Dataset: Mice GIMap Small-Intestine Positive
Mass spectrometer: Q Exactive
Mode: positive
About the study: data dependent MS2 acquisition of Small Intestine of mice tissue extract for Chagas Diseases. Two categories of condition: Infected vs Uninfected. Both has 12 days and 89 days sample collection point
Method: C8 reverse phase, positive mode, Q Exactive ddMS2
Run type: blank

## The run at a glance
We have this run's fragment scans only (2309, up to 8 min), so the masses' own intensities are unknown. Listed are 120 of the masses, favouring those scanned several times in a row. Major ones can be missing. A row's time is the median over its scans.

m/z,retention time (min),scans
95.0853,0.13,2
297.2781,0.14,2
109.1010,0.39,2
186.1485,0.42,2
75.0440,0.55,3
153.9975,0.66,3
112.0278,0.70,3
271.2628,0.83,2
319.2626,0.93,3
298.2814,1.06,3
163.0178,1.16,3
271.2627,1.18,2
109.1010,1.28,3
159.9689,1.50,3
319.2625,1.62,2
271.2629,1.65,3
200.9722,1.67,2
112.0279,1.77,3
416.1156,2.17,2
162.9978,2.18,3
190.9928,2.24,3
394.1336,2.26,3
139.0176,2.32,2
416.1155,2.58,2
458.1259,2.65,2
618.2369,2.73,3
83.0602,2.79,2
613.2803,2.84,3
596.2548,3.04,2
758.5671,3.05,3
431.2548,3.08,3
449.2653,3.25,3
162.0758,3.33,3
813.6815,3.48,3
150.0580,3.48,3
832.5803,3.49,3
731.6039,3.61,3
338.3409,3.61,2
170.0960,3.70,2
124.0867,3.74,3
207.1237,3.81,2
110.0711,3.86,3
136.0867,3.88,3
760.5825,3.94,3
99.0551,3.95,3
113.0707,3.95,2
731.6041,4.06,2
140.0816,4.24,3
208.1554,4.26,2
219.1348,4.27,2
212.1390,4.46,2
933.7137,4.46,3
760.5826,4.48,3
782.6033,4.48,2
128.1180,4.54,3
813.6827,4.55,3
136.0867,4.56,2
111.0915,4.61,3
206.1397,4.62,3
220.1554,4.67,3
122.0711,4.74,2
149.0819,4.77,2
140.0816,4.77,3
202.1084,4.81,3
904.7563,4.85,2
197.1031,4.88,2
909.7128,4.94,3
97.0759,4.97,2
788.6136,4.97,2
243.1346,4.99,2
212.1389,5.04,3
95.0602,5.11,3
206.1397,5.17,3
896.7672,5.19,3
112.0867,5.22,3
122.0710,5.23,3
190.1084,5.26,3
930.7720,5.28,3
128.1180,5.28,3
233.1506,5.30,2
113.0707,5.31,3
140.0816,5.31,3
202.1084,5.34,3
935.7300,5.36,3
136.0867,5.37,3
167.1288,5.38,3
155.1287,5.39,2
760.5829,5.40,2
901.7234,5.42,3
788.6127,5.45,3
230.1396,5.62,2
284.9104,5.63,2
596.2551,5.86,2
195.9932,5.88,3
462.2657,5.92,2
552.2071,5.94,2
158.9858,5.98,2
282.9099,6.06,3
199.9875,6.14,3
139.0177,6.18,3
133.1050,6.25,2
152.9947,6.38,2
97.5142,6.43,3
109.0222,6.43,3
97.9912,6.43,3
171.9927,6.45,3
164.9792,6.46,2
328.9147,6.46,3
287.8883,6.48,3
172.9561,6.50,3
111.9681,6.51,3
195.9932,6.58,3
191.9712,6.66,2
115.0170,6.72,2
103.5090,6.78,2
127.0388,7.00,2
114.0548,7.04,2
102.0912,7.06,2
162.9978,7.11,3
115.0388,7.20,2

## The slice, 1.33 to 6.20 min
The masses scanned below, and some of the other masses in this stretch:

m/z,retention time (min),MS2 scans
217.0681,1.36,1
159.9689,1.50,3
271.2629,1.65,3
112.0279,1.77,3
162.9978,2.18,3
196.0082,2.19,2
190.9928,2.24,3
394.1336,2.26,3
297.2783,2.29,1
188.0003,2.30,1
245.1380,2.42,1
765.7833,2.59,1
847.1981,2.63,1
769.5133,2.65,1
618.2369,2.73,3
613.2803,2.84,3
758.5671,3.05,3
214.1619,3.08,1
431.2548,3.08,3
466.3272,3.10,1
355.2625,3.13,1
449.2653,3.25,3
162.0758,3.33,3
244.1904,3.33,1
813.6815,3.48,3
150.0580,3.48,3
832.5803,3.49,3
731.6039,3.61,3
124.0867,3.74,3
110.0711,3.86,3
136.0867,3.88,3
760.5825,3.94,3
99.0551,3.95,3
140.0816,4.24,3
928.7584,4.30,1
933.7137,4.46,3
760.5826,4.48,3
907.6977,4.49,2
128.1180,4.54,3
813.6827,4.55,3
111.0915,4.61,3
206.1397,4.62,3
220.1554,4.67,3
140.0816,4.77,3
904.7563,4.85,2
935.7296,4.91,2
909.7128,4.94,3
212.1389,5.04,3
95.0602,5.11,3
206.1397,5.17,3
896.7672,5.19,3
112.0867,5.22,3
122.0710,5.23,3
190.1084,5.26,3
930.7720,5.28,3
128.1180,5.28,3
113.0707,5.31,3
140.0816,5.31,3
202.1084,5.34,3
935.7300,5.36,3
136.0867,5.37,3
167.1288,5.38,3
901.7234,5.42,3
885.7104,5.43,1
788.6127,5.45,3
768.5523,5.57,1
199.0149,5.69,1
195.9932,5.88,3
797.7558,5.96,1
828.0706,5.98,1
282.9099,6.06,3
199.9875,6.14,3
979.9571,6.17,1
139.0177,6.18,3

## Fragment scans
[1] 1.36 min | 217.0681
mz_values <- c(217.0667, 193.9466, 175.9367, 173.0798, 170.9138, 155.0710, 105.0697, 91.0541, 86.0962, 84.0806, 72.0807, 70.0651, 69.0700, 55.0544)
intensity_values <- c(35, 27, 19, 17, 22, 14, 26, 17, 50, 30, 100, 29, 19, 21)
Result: By mass alone: 105.0697 C8H9+, 91.0541 C7H7+, 70.0651 C4H8N+, 55.0544 C4H7+.

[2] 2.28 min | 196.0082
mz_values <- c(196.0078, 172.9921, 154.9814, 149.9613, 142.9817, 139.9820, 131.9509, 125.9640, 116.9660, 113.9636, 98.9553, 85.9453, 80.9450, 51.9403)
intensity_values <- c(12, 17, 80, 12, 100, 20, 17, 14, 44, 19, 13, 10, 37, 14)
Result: Likely inorganic or metal-containing ion.

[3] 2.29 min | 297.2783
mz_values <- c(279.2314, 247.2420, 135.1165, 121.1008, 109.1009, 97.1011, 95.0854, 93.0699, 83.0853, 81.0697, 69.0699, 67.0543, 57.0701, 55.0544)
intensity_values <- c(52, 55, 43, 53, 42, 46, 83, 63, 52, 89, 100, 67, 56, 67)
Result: Tentatively the lipid FA 18:1 methyl ester (C19H36O2, [M+H]+).
Fragment ions: 55.0544 C4H7+; 57.0701 C4H9+; 67.0543 C5H7+; 69.0699 C5H9+; 81.0697 C6H9+; 83.0853 C6H11+; 93.0699 C7H9+; 95.0854 C7H11+; 97.1011 C7H13+; 109.1009 C8H13+ (C11H24O2 lost); 121.1008 C9H13+; 135.1165 C10H15+; 247.2420 C18H31+

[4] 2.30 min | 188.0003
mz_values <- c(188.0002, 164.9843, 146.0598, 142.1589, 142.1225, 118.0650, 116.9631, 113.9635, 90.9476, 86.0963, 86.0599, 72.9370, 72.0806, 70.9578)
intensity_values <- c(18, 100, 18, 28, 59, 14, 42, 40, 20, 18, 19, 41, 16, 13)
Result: Likely inorganic or metal-containing ion.

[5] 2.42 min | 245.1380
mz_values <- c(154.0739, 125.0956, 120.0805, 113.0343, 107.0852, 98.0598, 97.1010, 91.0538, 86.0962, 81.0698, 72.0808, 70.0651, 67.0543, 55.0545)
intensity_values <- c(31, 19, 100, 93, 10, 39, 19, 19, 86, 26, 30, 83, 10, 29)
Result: Precursor loses C3H9NO2 to 154.0739. By mass alone: 125.0956 C8H13O+, 120.0805 C8H10N+, 107.0852 C8H11+, 98.0598 C5H8NO+, 97.1010 C7H13+, 86.0962 C5H12N+, 81.0698 C6H9+, 72.0808 C4H10N+, 70.0651 C4H8N+, 67.0543 C5H7+, 55.0545 C4H7+.

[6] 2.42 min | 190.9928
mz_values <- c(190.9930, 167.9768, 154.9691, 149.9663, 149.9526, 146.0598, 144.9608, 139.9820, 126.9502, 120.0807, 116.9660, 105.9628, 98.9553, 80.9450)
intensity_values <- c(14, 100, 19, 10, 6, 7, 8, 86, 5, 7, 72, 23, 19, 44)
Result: Likely inorganic or metal-containing ion.

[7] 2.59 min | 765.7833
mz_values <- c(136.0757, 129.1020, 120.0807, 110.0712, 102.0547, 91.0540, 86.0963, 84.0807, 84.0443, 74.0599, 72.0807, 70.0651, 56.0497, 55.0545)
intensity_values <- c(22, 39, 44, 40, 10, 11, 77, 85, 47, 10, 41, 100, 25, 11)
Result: By mass alone: 136.0757 C8H10NO+, 129.1020 C6H13N2O+, 120.0807 C8H10N+, 110.0712 C5H8N3+, 102.0547 C4H8NO2+, 91.0540 C7H7+, 86.0963 C5H12N+, 84.0807 C5H10N+, 84.0443 C4H6NO+, 74.0599 C3H8NO+, 72.0807 C4H10N+, 70.0651 C4H8N+, 56.0497 C3H6N+, 55.0545 C4H7+.

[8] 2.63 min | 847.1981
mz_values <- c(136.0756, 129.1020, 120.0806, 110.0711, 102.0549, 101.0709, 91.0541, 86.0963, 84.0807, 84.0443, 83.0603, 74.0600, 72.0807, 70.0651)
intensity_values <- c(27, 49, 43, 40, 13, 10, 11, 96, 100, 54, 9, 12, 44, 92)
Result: By mass alone: 136.0756 C8H10NO+, 129.1020 C6H13N2O+, 120.0806 C8H10N+, 110.0711 C5H8N3+, 102.0549 C4H8NO2+, 101.0709 C4H9N2O+, 91.0541 C7H7+, 86.0963 C5H12N+, 84.0807 C5H10N+, 84.0443 C4H6NO+, 83.0603 C4H7N2+, 74.0600 C3H8NO+, 72.0807 C4H10N+, 70.0651 C4H8N+.

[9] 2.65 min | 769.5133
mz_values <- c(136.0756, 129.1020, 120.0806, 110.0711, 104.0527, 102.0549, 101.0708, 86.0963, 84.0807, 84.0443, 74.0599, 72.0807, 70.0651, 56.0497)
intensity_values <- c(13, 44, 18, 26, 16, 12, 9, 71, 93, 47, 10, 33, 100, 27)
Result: By mass alone: 136.0756 C8H10NO+, 129.1020 C6H13N2O+, 120.0806 C8H10N+, 110.0711 C5H8N3+, 102.0549 C4H8NO2+, 101.0708 C4H9N2O+, 86.0963 C5H12N+, 84.0807 C5H10N+, 84.0443 C4H6NO+, 74.0599 C3H8NO+, 72.0807 C4H10N+, 70.0651 C4H8N+, 56.0497 C3H6N+.

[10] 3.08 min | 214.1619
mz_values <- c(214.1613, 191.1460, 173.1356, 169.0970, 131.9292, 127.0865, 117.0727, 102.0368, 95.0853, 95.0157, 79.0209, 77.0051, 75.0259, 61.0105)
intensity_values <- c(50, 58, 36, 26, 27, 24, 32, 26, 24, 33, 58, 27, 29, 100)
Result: By mass alone: 95.0853 C7H11+.

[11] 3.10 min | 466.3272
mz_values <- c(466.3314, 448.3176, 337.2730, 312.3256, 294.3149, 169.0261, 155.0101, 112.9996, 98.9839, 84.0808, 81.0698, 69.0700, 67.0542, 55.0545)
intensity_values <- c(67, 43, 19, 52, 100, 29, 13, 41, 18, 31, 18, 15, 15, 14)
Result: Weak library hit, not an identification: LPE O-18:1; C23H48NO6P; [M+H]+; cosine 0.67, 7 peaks. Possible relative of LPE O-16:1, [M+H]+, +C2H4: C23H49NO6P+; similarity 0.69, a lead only. Candidate ion formulas, none certain: C23H49NO6P+ 0.87. Top candidate: [M+H]+ of C23H48NO6P. Under C23H49NO6P+: assigned product ions: 448.3176 C23H47NO5P+, 337.2730 C21H37O3+, 312.3256 C20H42NO+, 294.3149 C20H40N+, 169.0261 C4H10O5P+, 155.0101 C3H8O5P+, 112.9996 CH6O4P+, 98.9839 H4O4P+, 84.0808 C5H10N+, 81.0698 C6H9+, 69.0700 C5H9+, 67.0542 C5H7+, 55.0545 C4H7+. Precursor loses H2O to 448.3176.

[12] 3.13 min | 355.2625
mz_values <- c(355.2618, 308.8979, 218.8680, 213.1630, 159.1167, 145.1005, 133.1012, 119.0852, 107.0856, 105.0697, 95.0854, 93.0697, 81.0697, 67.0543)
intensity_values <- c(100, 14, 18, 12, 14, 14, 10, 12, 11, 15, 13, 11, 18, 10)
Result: Ion C24H35O2+, likely [M+H-2H2O]+ of C24H38O4; structure open. Likely class: Steroids and steroid derivatives.
Fragment ions: 67.0543 C5H7+; 81.0697 C6H9+; 93.0697 C7H9+; 95.0854 C7H11+; 105.0697 C8H9+; 107.0856 C8H11+; 119.0852 C9H11+; 133.1012 C10H13+; 145.1005 C11H13+; 159.1167 C12H15+ (C12H20O2 lost); 213.1630 C16H21+ (C8H14O2 lost); 355.2618 C24H35O2+ precursor
Candidates for C24H38O4 [M+H-2H2O]+, with the chance of each: Apocholic acid, CC(CCC(=O)O)C1CCC2=C3CCC4CC(O)CCC4(C)C3CC(O)C21C: 0.25; not listed: 0.75

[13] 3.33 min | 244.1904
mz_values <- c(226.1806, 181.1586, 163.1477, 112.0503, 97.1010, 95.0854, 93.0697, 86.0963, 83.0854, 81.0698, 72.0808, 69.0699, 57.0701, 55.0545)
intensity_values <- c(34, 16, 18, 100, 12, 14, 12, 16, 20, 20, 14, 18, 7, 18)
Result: Ion C13H26NO3+, likely [M+H]+ of C13H25NO3; structure open. Likely class: Fatty Acyls.
Fragment ions: 55.0545 C4H7+ (C9H19NO3 lost); 57.0701 C4H9+ (C9H17NO3 lost); 69.0699 C5H9+ (C8H17NO3 lost); 72.0808 C4H10N+ (C9H16O3 lost); 81.0698 C6H9+ (C7H17NO3 lost); 83.0854 C6H11+ (C7H15NO3 lost); 86.0963 C5H12N+ (C8H14O3 lost); 93.0697 C7H9+; 95.0854 C7H11+ (C6H15NO3 lost); 97.1010 C7H13+ (C6H13NO3 lost); 163.1477 C12H19+; 181.1586 C12H21O+ (CH5NO2 lost); 226.1806 C13H24NO2+ (H2O lost)
Candidates for C13H25NO3 [M+H]+, with the chance of each: 13-amino-13-oxotridecanoic acid, NC(=O)CCCCCCCCCCCC(=O)O (in silico): 0.10; not listed: 0.90

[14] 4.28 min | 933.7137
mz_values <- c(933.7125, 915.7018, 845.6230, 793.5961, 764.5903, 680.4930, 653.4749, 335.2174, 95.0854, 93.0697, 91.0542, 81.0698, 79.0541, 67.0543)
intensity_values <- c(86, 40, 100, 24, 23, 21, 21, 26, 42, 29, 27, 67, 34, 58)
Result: Best ion formula, uncertain: C57H98NaO8+.
Fragment ions: 67.0543 C5H7+; 79.0541 C6H7+; 81.0698 C6H9+; 91.0542 C7H7+; 93.0697 C7H9+; 95.0854 C7H11+; 764.5903 C47H81NaO6+•; 845.6230 C52H86NaO7+ (C5H12O lost); 915.7018 C57H96NaO7+ (H2O lost); 933.7125 C57H98NaO8+ precursor

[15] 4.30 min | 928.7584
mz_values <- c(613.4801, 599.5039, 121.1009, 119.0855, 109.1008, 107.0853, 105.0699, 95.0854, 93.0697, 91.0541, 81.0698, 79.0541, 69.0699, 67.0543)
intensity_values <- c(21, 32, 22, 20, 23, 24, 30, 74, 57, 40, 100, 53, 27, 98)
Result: Best ion formula, uncertain: C57H102NO8+.
Fragment ions: 67.0543 C5H7+; 69.0699 C5H9+; 79.0541 C6H7+; 81.0698 C6H9+; 91.0541 C7H7+; 93.0697 C7H9+; 95.0854 C7H11+; 105.0699 C8H9+; 107.0853 C8H11+; 109.1008 C8H13+; 119.0855 C9H11+; 121.1009 C9H13+; 599.5039 C39H67O4+; 613.4801 C39H65O5+

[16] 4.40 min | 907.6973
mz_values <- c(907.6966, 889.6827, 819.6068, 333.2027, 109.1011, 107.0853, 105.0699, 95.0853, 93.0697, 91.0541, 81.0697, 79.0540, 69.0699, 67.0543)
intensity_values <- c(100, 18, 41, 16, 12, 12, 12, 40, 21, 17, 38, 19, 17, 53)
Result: Best ion formula, uncertain: C55H96NaO8+.
Fragment ions: 67.0543 C5H7+; 69.0699 C5H9+; 79.0540 C6H7+; 81.0697 C6H9+; 91.0541 C7H7+; 93.0697 C7H9+; 95.0853 C7H11+; 105.0699 C8H9+; 107.0853 C8H11+; 109.1011 C8H13+; 333.2027 C18H30NaO4+; 907.6966 C55H96NaO8+ precursor

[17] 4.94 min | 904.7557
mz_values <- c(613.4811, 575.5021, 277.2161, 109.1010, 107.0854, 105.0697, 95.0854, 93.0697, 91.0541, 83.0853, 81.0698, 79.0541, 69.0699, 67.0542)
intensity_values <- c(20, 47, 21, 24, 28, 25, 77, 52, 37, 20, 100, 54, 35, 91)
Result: Best ion formula, uncertain: C55H102NO8+.
Fragment ions: 67.0542 C5H7+; 69.0699 C5H9+; 79.0541 C6H7+; 81.0698 C6H9+; 83.0853 C6H11+; 91.0541 C7H7+; 93.0697 C7H9+; 95.0854 C7H11+; 105.0697 C8H9+; 107.0854 C8H11+; 109.1010 C8H13+; 277.2161 C18H29O2+; 575.5021 C37H67O4+

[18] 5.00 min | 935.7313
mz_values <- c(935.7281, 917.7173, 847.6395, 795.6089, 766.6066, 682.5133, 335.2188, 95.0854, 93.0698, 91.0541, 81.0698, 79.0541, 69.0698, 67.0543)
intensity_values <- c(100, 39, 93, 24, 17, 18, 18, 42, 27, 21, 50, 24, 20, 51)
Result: Best ion formula, uncertain: C57H100NaO8+.
Fragment ions: 67.0543 C5H7+; 69.0698 C5H9+; 79.0541 C6H7+; 81.0698 C6H9+; 91.0541 C7H7+; 93.0698 C7H9+; 95.0854 C7H11+; 335.2188 C18H32NaO4+; 682.5133 C41H71NaO6+•; 766.6066 C47H83NaO6+•; 795.6089 C48H84NaO7+ (C9H16O lost); 847.6395 C52H88NaO7+ (C5H12O lost); 917.7173 C57H98NaO7+ (H2O lost); 935.7281 C57H100NaO8+ precursor

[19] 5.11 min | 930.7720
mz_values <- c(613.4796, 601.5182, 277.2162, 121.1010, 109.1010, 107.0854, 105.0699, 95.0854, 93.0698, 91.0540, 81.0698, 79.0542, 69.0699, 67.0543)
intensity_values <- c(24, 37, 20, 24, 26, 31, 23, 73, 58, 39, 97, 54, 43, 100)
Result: Ion C57H104NO8+, likely [M+NH4]+ of C57H100O8; structure open.
Fragment ions: 67.0543 C5H7+; 69.0699 C5H9+; 79.0542 C6H7+; 81.0698 C6H9+; 91.0540 C7H7+; 93.0698 C7H9+; 95.0854 C7H11+; 105.0699 C8H9+; 107.0854 C8H11+; 109.1010 C8H13+; 121.1010 C9H13+; 277.2162 C18H29O2+; 601.5182 C39H69O4+

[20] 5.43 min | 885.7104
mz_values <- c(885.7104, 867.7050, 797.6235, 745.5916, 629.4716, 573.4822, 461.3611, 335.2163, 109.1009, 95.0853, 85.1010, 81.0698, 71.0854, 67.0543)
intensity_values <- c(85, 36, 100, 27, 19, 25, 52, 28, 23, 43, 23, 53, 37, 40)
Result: Best ion formula, uncertain: C50H97N2O10+. Another ion of the same compound would help confirm this.
Fragment ions: 67.0543 C5H7+; 71.0854 C5H11+; 81.0698 C6H9+; 85.1010 C6H13+; 95.0853 C7H11+; 109.1009 C8H13+; 335.2163 C15H31N2O6+; 461.3611 C29H49O4+; 573.4822 C32H65N2O6+; 629.4716 C34H65N2O8+; 745.5916 C41H81N2O9+ (C9H16O lost); 797.6235 C45H85N2O9+ (C5H12O lost); 885.7104 C50H97N2O10+ precursor

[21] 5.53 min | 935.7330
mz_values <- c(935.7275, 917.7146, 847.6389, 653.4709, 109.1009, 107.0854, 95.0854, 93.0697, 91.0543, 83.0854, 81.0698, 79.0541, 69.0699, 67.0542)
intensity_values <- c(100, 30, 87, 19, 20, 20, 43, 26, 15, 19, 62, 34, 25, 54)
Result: This mass peaks at the same time as that of scan 19, and the two masses fit one molecule, C57H100O8, as [M+NH4]+ there and [M+Na]+ here. So this ion is probably C57H100NaO8+.
Fragment ions: 67.0542 C5H7+; 69.0699 C5H9+; 79.0541 C6H7+; 81.0698 C6H9+; 83.0854 C6H11+; 91.0543 C7H7+; 93.0697 C7H9+; 95.0854 C7H11+; 107.0854 C8H11+; 109.1009 C8H13+; 847.6389 C52H88NaO7+ (C5H12O lost); 935.7275 C57H100NaO8+ precursor

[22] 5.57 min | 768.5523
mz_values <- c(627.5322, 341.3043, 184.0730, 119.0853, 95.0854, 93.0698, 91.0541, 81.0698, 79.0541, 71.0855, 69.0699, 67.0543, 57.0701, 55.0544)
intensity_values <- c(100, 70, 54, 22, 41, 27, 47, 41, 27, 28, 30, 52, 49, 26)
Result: Ion formula C43H79NO8P+; adduct and structure open. Likely class: Glycerophospholipids.
Fragment ions: 55.0544 C4H7+; 57.0701 C4H9+; 67.0543 C5H7+; 69.0699 C5H9+; 71.0855 C5H11+; 79.0541 C6H7+; 81.0698 C6H9+; 91.0541 C7H7+; 93.0698 C7H9+; 95.0854 C7H11+; 119.0853 C9H11+; 184.0730 C5H15NO4P+; 341.3043 C21H41O3+; 627.5322 C41H71O4+ (C2H8NO4P lost)

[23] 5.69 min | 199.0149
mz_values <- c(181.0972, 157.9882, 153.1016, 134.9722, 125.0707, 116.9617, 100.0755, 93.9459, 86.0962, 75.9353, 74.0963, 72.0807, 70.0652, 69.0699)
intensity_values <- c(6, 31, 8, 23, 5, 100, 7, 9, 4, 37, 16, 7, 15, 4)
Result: Unassigned.

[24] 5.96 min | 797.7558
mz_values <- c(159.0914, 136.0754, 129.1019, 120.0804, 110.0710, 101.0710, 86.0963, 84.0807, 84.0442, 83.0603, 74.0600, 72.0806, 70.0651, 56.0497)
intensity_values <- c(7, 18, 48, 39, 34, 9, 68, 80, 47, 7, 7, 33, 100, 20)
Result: By mass alone: 159.0914 C10H11N2+, 136.0754 C8H10NO+, 129.1019 C6H13N2O+, 120.0804 C8H10N+, 110.0710 C5H8N3+, 101.0710 C4H9N2O+, 86.0963 C5H12N+, 84.0807 C5H10N+, 84.0442 C4H6NO+, 83.0603 C4H7N2+, 74.0600 C3H8NO+, 72.0806 C4H10N+, 70.0651 C4H8N+, 56.0497 C3H6N+.

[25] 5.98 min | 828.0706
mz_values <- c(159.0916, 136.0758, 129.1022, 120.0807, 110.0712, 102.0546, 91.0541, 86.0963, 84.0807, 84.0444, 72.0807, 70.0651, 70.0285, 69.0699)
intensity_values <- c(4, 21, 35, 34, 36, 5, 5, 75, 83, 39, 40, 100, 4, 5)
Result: By mass alone: 136.0758 C8H10NO+, 129.1022 C6H13N2O+, 120.0807 C8H10N+, 110.0712 C5H8N3+, 102.0546 C4H8NO2+, 86.0963 C5H12N+, 84.0807 C5H10N+, 84.0444 C4H6NO+, 72.0807 C4H10N+, 70.0651 C4H8N+.

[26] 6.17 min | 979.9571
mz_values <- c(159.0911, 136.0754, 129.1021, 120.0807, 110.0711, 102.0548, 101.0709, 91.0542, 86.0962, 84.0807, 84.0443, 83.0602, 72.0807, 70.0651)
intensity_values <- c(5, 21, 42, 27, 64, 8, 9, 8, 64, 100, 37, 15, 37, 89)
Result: By mass alone: 159.0911 C10H11N2+, 136.0754 C8H10NO+, 129.1021 C6H13N2O+, 120.0807 C8H10N+, 110.0711 C5H8N3+, 102.0548 C4H8NO2+, 101.0709 C4H9N2O+, 91.0542 C7H7+, 86.0962 C5H12N+, 84.0807 C5H10N+, 84.0443 C4H6NO+, 83.0602 C4H7N2+, 72.0807 C4H10N+, 70.0651 C4H8N+.

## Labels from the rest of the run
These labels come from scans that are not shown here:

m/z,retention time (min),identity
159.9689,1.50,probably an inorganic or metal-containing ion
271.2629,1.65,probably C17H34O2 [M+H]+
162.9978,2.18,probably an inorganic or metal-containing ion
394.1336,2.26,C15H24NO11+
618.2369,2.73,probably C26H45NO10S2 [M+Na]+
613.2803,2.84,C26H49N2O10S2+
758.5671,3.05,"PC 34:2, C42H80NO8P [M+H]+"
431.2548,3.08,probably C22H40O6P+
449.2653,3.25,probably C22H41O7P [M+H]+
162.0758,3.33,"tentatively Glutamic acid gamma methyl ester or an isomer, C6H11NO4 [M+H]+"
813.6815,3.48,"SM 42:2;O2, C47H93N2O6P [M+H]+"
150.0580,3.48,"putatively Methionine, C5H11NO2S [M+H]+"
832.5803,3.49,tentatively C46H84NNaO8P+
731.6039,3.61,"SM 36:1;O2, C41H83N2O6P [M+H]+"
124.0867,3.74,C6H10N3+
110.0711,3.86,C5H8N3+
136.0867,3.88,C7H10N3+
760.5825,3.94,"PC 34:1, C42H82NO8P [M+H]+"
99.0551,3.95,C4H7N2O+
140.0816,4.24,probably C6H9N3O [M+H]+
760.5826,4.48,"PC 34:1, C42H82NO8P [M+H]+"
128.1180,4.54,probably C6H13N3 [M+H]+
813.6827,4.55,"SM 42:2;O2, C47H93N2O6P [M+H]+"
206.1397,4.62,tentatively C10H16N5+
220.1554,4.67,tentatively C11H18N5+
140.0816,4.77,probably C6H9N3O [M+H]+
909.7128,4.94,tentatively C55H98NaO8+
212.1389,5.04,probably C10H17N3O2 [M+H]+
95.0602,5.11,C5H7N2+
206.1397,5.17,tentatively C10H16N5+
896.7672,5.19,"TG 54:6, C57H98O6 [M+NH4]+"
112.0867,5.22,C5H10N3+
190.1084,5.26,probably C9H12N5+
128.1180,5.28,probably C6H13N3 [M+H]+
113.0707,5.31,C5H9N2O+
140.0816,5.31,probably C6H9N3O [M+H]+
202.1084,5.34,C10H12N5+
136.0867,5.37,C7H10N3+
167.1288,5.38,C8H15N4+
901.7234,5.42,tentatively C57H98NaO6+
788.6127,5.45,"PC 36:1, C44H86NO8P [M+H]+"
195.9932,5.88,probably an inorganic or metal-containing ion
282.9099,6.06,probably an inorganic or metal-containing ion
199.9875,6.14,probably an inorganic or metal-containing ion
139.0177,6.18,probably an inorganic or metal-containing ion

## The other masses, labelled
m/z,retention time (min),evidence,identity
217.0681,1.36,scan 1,no label
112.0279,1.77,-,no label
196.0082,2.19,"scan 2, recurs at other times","probably an inorganic or metal-containing ion (perhaps background, or a peak's tail)"
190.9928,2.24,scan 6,probably an inorganic or metal-containing ion
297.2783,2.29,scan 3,"tentatively FA 18:1 methyl ester, C19H36O2 [M+H]+"
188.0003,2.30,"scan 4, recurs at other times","probably an inorganic or metal-containing ion (perhaps background, or a peak's tail)"
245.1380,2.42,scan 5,no label
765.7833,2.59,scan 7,no label
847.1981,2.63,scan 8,no label
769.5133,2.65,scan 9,no label
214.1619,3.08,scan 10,no label
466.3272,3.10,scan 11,no label
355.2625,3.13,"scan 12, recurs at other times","probably C24H38O4 [M+H-2H2O]+ (perhaps background, or a peak's tail)"
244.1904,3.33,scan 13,probably C13H25NO3 [M+H]+
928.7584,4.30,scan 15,tentatively C57H102NO8+
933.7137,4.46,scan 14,tentatively C57H98NaO8+
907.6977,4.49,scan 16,tentatively C55H96NaO8+
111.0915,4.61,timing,probably [M+H-NH3]+ of the molecule that gives 128.1180 (C6H13N3)
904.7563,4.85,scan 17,tentatively C55H102NO8+
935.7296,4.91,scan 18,tentatively C57H100NaO8+
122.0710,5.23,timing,probably [M+H-H2O]+ of the molecule that gives 140.0816 (C6H9N3O)
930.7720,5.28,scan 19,probably C57H100O8 [M+NH4]+
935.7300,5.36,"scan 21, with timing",probably [M+Na]+ of the molecule that gives 930.7720 (C57H100O8)
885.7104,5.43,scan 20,tentatively C50H97N2O10+
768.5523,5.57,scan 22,C43H79NO8P+
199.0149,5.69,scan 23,no label
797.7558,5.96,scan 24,no label
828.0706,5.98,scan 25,no label
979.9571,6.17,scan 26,no label

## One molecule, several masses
- At 4.54 min, 2 masses probably come from one molecule, C6H13N3: 128.1180 [M+H]+ and 111.0915 [M+H-NH3]+.
- At 5.28 min, 2 masses probably come from one molecule, C57H100O8: 930.7720 [M+NH4]+ and 935.7300 [M+Na]+.
- At 5.31 min, 2 masses probably come from one molecule, C6H9N3O: 140.0816 [M+H]+ and 122.0710 [M+H-H2O]+.